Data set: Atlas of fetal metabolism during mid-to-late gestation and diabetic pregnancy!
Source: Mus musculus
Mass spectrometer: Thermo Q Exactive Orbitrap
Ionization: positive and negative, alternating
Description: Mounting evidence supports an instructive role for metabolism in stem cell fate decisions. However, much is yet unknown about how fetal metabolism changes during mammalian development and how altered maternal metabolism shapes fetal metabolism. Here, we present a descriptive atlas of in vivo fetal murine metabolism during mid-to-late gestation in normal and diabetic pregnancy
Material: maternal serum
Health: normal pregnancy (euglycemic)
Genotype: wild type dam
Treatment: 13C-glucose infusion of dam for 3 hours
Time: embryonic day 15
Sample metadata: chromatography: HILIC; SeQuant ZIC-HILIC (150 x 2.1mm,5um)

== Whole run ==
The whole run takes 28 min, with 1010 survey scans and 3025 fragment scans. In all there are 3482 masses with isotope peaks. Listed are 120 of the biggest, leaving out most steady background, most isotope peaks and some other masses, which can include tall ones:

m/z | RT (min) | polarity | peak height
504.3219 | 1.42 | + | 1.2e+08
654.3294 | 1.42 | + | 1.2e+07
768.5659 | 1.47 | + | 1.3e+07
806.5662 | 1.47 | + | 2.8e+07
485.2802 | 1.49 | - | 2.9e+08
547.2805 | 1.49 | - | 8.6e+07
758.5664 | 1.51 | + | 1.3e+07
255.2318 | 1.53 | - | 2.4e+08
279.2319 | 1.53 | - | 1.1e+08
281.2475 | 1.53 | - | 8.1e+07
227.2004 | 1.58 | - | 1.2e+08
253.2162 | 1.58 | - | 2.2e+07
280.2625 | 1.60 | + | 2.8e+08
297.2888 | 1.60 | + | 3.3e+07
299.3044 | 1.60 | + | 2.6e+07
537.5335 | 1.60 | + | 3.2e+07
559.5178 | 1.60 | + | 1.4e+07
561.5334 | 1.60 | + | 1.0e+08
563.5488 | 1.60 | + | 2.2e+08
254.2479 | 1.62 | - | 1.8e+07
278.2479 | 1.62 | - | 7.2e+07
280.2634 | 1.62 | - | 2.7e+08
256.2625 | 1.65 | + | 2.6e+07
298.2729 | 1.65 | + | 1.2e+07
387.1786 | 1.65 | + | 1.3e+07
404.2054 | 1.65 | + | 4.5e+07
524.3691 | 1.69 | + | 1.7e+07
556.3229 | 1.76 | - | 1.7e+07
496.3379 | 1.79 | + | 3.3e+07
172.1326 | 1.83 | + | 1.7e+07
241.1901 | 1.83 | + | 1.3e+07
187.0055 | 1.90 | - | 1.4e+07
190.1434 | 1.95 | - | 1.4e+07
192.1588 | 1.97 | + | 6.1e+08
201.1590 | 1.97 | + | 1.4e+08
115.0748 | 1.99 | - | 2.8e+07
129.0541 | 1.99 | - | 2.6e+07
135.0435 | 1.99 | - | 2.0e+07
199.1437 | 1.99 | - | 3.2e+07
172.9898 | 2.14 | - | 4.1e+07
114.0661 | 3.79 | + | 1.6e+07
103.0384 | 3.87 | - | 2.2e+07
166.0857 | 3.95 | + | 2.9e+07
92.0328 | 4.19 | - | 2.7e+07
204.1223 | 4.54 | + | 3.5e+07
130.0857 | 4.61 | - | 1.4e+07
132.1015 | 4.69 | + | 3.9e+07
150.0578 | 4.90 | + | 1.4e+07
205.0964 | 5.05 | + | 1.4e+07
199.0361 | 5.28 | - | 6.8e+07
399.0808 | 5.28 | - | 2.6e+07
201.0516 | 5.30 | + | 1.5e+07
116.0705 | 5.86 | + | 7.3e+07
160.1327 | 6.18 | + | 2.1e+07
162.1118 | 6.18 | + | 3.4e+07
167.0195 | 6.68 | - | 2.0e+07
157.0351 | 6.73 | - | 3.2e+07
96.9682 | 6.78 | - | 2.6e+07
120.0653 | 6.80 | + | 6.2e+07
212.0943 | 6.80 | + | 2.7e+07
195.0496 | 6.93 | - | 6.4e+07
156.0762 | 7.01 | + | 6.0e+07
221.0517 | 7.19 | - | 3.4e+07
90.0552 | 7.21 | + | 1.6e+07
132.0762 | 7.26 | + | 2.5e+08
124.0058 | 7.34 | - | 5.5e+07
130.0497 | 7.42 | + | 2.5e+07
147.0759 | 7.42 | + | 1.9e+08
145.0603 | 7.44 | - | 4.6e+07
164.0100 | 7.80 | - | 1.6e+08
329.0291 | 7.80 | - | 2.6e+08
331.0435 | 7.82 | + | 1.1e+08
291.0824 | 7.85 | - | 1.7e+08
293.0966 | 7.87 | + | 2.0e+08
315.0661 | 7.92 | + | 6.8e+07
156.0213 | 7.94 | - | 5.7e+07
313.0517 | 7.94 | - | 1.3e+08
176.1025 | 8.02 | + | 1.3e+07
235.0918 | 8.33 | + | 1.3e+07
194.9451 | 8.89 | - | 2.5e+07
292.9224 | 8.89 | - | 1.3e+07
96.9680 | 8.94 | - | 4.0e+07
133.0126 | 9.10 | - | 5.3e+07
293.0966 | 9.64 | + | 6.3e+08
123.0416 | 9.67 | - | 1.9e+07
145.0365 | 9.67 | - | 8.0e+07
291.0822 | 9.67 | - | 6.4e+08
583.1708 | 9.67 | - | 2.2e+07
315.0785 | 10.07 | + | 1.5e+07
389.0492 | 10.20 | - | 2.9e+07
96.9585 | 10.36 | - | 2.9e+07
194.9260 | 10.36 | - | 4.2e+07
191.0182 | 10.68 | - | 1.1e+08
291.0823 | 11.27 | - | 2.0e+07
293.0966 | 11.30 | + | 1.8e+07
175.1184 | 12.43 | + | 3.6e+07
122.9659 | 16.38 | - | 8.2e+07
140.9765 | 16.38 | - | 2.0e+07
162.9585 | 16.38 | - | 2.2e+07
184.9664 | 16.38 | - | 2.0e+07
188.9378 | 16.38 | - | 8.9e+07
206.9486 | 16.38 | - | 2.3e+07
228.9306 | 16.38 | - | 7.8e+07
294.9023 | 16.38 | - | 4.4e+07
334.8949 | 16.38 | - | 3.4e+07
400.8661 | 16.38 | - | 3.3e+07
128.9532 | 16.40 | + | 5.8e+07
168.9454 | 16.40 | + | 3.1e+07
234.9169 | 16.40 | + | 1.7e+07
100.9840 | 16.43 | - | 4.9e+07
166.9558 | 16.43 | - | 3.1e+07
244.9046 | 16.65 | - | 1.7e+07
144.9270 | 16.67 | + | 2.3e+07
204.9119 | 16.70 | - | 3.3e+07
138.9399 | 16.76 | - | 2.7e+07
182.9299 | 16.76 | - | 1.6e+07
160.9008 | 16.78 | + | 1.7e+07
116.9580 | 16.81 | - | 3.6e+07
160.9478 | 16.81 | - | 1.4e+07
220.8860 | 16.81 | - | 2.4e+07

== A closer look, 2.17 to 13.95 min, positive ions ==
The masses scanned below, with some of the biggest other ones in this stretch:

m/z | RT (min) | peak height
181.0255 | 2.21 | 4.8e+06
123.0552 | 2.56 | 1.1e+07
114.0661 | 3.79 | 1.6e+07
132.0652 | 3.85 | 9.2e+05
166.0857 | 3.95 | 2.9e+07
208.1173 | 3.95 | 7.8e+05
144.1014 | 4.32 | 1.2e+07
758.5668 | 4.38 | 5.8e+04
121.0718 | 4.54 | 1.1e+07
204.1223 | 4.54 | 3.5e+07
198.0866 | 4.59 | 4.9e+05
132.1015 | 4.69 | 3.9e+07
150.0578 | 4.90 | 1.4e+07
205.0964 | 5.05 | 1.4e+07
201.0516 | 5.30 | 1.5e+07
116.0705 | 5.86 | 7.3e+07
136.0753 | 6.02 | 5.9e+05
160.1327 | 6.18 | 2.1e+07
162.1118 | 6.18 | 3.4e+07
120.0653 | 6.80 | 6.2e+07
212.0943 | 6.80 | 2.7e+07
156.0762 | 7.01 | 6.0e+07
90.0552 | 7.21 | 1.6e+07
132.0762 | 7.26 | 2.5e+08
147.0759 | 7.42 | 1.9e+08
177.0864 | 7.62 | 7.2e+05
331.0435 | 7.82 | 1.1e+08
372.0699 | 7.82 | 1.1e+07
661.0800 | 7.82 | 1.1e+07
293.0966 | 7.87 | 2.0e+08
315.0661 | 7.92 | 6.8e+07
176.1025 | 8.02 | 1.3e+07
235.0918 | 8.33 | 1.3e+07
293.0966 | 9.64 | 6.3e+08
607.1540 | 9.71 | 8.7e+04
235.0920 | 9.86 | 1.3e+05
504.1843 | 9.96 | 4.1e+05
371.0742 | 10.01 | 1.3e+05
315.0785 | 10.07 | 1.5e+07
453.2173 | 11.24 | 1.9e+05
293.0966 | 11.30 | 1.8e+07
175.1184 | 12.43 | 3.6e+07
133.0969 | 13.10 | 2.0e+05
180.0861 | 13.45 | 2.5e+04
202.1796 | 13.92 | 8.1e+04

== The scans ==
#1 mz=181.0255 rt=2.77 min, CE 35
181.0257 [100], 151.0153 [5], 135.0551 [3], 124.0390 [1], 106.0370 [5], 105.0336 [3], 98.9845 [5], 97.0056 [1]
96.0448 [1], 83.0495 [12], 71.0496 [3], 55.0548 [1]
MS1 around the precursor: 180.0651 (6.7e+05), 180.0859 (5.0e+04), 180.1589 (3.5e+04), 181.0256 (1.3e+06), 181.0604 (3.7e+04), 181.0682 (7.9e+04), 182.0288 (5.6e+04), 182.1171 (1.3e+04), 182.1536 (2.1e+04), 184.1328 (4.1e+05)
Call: The ion is C5H10O5P+.
Peaks: 181.0257 precursor | 151.0153 C4H8O4P+ | 98.9845 H4O4P+ | 97.0056 CH6O3P+ | 83.0495 C5H7O+ | 71.0496 C4H7O+ | 55.0548 C4H7+
Possible structures for C5H9O5P [M+H]+ (probability): O=P12OCC(CO)(CO1)CO2 (31%) | O=P1(O)OCC2(COC2)CO1 (in silico) (6%) | not listed (63%)

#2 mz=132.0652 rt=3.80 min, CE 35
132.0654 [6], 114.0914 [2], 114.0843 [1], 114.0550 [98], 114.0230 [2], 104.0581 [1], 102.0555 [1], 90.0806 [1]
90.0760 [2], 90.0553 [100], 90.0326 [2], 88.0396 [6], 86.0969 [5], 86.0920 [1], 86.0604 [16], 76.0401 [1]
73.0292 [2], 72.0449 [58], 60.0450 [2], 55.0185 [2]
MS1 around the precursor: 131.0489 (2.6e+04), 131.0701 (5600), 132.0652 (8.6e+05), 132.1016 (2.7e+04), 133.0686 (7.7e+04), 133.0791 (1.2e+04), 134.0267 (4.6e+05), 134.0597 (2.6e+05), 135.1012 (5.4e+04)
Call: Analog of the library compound (CCCCC(=O)NCCC(=O)O); mass difference -42.0470, -C3H6. Formula C5H9NO3, [M+H]+. The link is tentative.
Peaks: 132.0654 precursor | 114.0550 C5H8NO2+ | 90.0553 C3H8NO2+ | 86.0604 C4H8NO+ | 72.0449 C3H6NO+ | 60.0450 C2H6NO+ | 55.0185 C3H3O+

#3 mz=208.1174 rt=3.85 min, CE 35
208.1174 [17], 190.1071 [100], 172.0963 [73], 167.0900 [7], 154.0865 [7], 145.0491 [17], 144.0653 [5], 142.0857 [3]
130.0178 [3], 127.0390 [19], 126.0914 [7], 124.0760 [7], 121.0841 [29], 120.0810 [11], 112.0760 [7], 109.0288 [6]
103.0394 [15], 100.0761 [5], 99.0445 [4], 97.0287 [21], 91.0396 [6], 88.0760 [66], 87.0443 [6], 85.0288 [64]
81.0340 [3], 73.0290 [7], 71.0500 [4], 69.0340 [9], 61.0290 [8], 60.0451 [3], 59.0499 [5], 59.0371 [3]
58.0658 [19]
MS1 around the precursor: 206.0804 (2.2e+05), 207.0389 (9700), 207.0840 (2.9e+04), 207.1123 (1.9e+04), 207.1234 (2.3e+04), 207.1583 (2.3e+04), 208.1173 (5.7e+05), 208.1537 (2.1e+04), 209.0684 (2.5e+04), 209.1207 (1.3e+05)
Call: C8H18NO5+; most likely C8H17NO5 as [M+H]+. No structure assigned. Class: Organooxygen compounds.
Peaks: 208.1174 precursor | 190.1071 C8H16NO4+ | 172.0963 C8H14NO3+ | 154.0865 C8H12NO2+ | 145.0491 C6H9O4+ | 144.0653 C6H10NO3+ | 127.0390 C6H7O3+ | 126.0914 C7H12NO+ | 124.0760 C7H10NO+ | 112.0760 C6H10NO+ | 109.0288 C6H5O2+ | 103.0394 C4H7O3+ | 100.0761 C5H10NO+ | 97.0287 C5H5O2+ | 91.0396 C3H7O3+ | 88.0760 C4H10NO+ | 87.0443 C4H7O2+ | 85.0288 C4H5O2+ | 73.0290 C3H5O2+ | 71.0500 C4H7O+ | 69.0340 C4H5O+ | 61.0290 C2H5O2+ | 59.0499 C3H7O+ | 58.0658 C3H8N+
Possible structures for C8H17NO5 [M+H]+ (probability): 2-(ethylamino)-6-(hydroxymethyl)oxane-3,4,5-triol, CCNC1OC(CO)C(O)C(O)C1O (15%) | 3-(ethylamino)-6-(hydroxymethyl)oxane-2,4,5-triol, CCNC1C(O)OC(CO)C(O)C1O (9%) | 2-(ethylamino)-3,4,5,6-tetrahydroxyhexanal, CCNC(C=O)C(O)C(O)C(O)CO (5%) | not listed (71%)

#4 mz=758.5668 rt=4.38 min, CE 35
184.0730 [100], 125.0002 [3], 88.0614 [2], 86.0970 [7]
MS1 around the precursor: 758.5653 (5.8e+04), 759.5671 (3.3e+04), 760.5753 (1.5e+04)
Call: Probably PC 34:2, C42H80NO8P, as [M+H]+.
Peaks: 184.0730 C5H15NO4P+ | 86.0970 C5H12N+

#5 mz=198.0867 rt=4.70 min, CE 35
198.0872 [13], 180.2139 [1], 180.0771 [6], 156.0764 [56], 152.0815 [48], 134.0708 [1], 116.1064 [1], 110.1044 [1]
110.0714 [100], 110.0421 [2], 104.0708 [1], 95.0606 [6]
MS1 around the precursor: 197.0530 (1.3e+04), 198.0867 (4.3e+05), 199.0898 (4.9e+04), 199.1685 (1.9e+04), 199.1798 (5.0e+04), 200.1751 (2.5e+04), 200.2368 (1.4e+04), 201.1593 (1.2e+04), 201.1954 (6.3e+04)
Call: C8H11N3O3, seen as [M+H]+. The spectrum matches N-Acetylhistidine, CC(=O)NC(Cc1cnc[nH]1)C(=O)O (MSI level 2).
Peaks: 198.0872 precursor | 180.0771 C8H10N3O2+ | 156.0764 C6H10N3O2+ | 152.0815 C7H10N3O+ | 134.0708 C7H8N3+ | 110.0714 C5H8N3+ histidine immonium | 95.0606 C5H7N2+

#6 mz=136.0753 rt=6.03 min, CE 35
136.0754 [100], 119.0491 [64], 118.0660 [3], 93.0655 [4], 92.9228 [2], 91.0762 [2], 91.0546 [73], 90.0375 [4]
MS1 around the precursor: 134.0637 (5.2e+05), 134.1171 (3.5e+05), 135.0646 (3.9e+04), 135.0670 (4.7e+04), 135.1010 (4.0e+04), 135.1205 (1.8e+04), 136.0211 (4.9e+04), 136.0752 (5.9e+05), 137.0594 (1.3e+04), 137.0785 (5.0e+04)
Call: The ion is C8H10NO+.
Peaks: 136.0754 precursor | 119.0491 C8H7O+ | 91.0546 C7H7+

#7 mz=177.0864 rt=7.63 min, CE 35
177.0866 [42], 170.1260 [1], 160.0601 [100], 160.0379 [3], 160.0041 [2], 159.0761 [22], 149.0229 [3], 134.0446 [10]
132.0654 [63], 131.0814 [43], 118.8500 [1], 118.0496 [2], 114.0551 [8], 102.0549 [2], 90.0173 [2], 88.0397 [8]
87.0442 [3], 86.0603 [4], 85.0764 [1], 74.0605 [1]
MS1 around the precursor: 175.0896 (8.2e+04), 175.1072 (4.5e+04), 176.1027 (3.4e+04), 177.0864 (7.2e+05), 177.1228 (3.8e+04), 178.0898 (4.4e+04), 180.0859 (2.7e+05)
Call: [M+H]+ of C6H12N2O4; best candidate, uncertain: 2-[2-aminoethyl(carboxymethyl)amino]acetic acid, NCCN(CC(=O)O)CC(=O)O.
Peaks: 177.0866 precursor | 160.0601 C6H10NO4+ | 159.0761 C6H11N2O3+ | 134.0446 C4H8NO4+ | 132.0654 C5H10NO3+ | 131.0814 C5H11N2O2+ | 114.0551 C5H8NO2+ | 88.0397 C3H6NO2+ | 86.0603 C4H8NO+
Possible structures for C6H12N2O4 [M+H]+ (probability): 2-[2-aminoethyl(carboxymethyl)amino]acetic acid, NCCN(CC(=O)O)CC(=O)O (70%) | Ethylenediaminediacetic acid, O=C(O)CNCCNCC(=O)O (4%) | not listed (26%)

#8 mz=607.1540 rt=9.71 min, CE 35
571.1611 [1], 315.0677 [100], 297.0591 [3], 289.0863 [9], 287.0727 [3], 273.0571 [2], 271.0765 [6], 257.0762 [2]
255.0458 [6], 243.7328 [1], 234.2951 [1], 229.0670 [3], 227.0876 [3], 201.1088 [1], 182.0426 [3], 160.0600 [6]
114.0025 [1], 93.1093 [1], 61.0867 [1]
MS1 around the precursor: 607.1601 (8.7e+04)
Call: Ranked ion formulas (unconfirmed): C30H27N2O12+ 0.11.

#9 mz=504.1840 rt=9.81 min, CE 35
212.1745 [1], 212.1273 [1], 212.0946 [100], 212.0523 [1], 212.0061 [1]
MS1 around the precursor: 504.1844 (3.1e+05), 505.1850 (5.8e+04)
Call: Ranked ion formulas (unconfirmed): C17H34N3O12S+ 0.19.

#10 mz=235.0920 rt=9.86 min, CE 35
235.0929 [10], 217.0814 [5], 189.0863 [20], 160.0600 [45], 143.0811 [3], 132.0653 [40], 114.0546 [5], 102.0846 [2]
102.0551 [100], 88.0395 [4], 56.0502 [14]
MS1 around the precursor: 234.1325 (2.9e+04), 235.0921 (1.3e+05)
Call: [M+H]+ of C8H14N2O6, probably Ethylenediaminetriacetic acid, O=C(O)CNCCN(CC(=O)O)CC(=O)O. Class: Carboxylic acids and derivatives.
Peaks: 235.0929 precursor | 217.0814 C8H13N2O5+ | 189.0863 C7H13N2O4+ | 160.0600 C6H10NO4+ (*CCN(CC(=O)O)CC(=O)O) | 132.0653 C5H10NO3+ | 114.0546 C5H8NO2+ | 102.0551 C4H8NO2+ (*CCNCC(=O)O) | 56.0502 C3H6N+
Possible structures for C8H14N2O6 [M+H]+ (probability): Ethylenediaminetriacetic acid, O=C(O)CNCCN(CC(=O)O)CC(=O)O (71%) | not listed (29%)

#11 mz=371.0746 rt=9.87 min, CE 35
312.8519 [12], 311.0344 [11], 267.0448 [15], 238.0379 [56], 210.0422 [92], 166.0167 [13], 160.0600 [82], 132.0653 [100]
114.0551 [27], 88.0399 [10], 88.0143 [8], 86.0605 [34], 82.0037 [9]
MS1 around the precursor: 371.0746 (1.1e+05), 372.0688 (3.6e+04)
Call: Best ion formula, uncertain: C11H19N2O10S+. Class: Carboxylic acids and derivatives.
Peaks: 267.0448 C7H11N2O9+ | 238.0379 C7H12NO6S+ | 210.0422 C6H12NO5S+ | 166.0167 C4H8NO4S+ | 160.0600 C6H10NO4+ | 132.0653 C5H10NO3+ | 114.0551 C5H8NO2+ | 88.0399 C3H6NO2+ | 86.0605 C4H8NO+
Possible structures for C11H18N2O10S [M+H]+ (probability): O=C(O)CN(CCN(CC(=O)O)CC(=O)CS(=O)(=O)O)CC(=O)O (in silico) (17%) | not listed (83%)

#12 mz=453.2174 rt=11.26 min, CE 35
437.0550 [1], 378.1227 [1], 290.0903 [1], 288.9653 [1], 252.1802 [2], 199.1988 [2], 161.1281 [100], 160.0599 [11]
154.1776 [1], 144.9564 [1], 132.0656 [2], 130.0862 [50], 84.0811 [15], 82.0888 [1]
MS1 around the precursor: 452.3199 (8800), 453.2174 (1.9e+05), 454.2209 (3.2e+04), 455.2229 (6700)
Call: Ranked ion formulas (unconfirmed): C17H33N4O10+ 0.33. Small ions: 84.0811 C5H10N+.

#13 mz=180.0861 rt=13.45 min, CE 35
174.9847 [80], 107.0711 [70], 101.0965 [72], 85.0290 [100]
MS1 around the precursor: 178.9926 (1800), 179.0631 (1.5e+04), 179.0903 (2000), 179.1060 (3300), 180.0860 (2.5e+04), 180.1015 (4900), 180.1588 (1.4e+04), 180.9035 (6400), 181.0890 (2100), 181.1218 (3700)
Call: The ion is C6H14NO5+.
Peaks: 107.0711 C4H11O3+ | 85.0290 C4H5O2+

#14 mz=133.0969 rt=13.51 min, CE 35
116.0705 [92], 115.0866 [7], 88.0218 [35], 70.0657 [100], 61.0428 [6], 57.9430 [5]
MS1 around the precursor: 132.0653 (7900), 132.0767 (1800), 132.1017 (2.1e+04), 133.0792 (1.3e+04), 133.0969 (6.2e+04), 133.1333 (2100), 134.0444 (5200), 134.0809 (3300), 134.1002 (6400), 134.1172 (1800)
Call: C5H13N2O2+; most likely C5H12N2O2 as [M+H]+. No structure assigned.
Peaks: 116.0705 C5H10NO2+ | 115.0866 C5H11N2O+ | 70.0657 C4H8N+
Possible structures for C5H12N2O2 [M+H]+ (probability): Ornithine, NCCCC(N)C(=O)O (26%) | not listed (74%)

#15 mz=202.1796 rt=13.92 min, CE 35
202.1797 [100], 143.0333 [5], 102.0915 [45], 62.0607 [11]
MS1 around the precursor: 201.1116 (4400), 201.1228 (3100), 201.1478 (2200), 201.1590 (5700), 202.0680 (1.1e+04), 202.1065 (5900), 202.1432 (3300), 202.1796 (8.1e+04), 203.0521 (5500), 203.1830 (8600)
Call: The ion is C11H24NO2+.
Peaks: 202.1797 precursor | 102.0915 C5H12NO+ | 62.0607 C2H8NO+
Possible structures for C11H23NO2 [M+H]+ (probability): 4-Hydroxy-1-(2-hydroxyethyl)-2,2,6,6-tetramethylpiperidine, CC1(C)CC(O)CC(C)(C)N1CCO (35%) | not listed (65%)

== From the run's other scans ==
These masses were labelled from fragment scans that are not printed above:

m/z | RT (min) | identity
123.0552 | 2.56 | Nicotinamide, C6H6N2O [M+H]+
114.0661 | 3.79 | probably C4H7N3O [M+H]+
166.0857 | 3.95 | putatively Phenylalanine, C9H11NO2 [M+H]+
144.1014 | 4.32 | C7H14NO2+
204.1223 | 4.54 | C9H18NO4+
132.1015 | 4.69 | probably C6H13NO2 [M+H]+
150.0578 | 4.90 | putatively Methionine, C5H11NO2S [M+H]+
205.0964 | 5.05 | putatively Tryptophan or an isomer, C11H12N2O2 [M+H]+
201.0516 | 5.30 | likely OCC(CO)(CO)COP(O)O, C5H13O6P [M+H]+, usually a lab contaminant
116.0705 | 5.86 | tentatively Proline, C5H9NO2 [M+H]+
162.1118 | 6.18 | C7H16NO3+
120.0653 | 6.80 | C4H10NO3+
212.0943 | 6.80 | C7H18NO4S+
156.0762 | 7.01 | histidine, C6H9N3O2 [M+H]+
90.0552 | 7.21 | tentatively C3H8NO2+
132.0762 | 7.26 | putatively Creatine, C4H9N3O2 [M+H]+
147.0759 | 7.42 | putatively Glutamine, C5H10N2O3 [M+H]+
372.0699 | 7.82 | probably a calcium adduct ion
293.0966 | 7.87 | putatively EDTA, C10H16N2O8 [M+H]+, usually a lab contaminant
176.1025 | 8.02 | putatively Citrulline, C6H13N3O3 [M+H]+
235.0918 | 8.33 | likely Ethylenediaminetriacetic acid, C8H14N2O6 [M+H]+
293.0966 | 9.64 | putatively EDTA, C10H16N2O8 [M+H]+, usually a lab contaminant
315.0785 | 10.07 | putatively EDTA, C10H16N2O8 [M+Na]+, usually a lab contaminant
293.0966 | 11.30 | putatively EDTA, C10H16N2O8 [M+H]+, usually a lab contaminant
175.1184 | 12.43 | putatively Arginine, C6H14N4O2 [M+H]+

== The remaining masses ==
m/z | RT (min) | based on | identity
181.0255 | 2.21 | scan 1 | C5H10O5P+
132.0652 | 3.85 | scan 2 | probably C5H9NO3 [M+H]+
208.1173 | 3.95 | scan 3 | probably C8H17NO5 [M+H]+
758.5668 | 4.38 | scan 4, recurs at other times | likely PC 34:2, C42H80NO8P [M+H]+ (perhaps background, or a peak's tail)
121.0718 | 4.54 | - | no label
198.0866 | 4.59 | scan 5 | putatively N-Acetylhistidine, C8H11N3O3 [M+H]+
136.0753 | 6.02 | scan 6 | C8H10NO+
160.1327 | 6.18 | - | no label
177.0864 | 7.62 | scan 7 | tentatively 2-[2-aminoethyl(carboxymethyl)amino]acetic acid, C6H12N2O4 [M+H]+, usually a lab contaminant
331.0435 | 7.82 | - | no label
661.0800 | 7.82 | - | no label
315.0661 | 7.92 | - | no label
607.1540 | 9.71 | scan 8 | no label
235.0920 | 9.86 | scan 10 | likely Ethylenediaminetriacetic acid, C8H14N2O6 [M+H]+
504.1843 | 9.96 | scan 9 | no label
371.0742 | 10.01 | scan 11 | tentatively C11H19N2O10S+
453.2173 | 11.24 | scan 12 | no label
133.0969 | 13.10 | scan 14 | probably C5H12N2O2 [M+H]+
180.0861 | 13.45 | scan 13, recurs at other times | C6H14NO5+ (perhaps background, or a peak's tail)
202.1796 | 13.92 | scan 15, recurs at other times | C11H24NO2+ (perhaps background, or a peak's tail)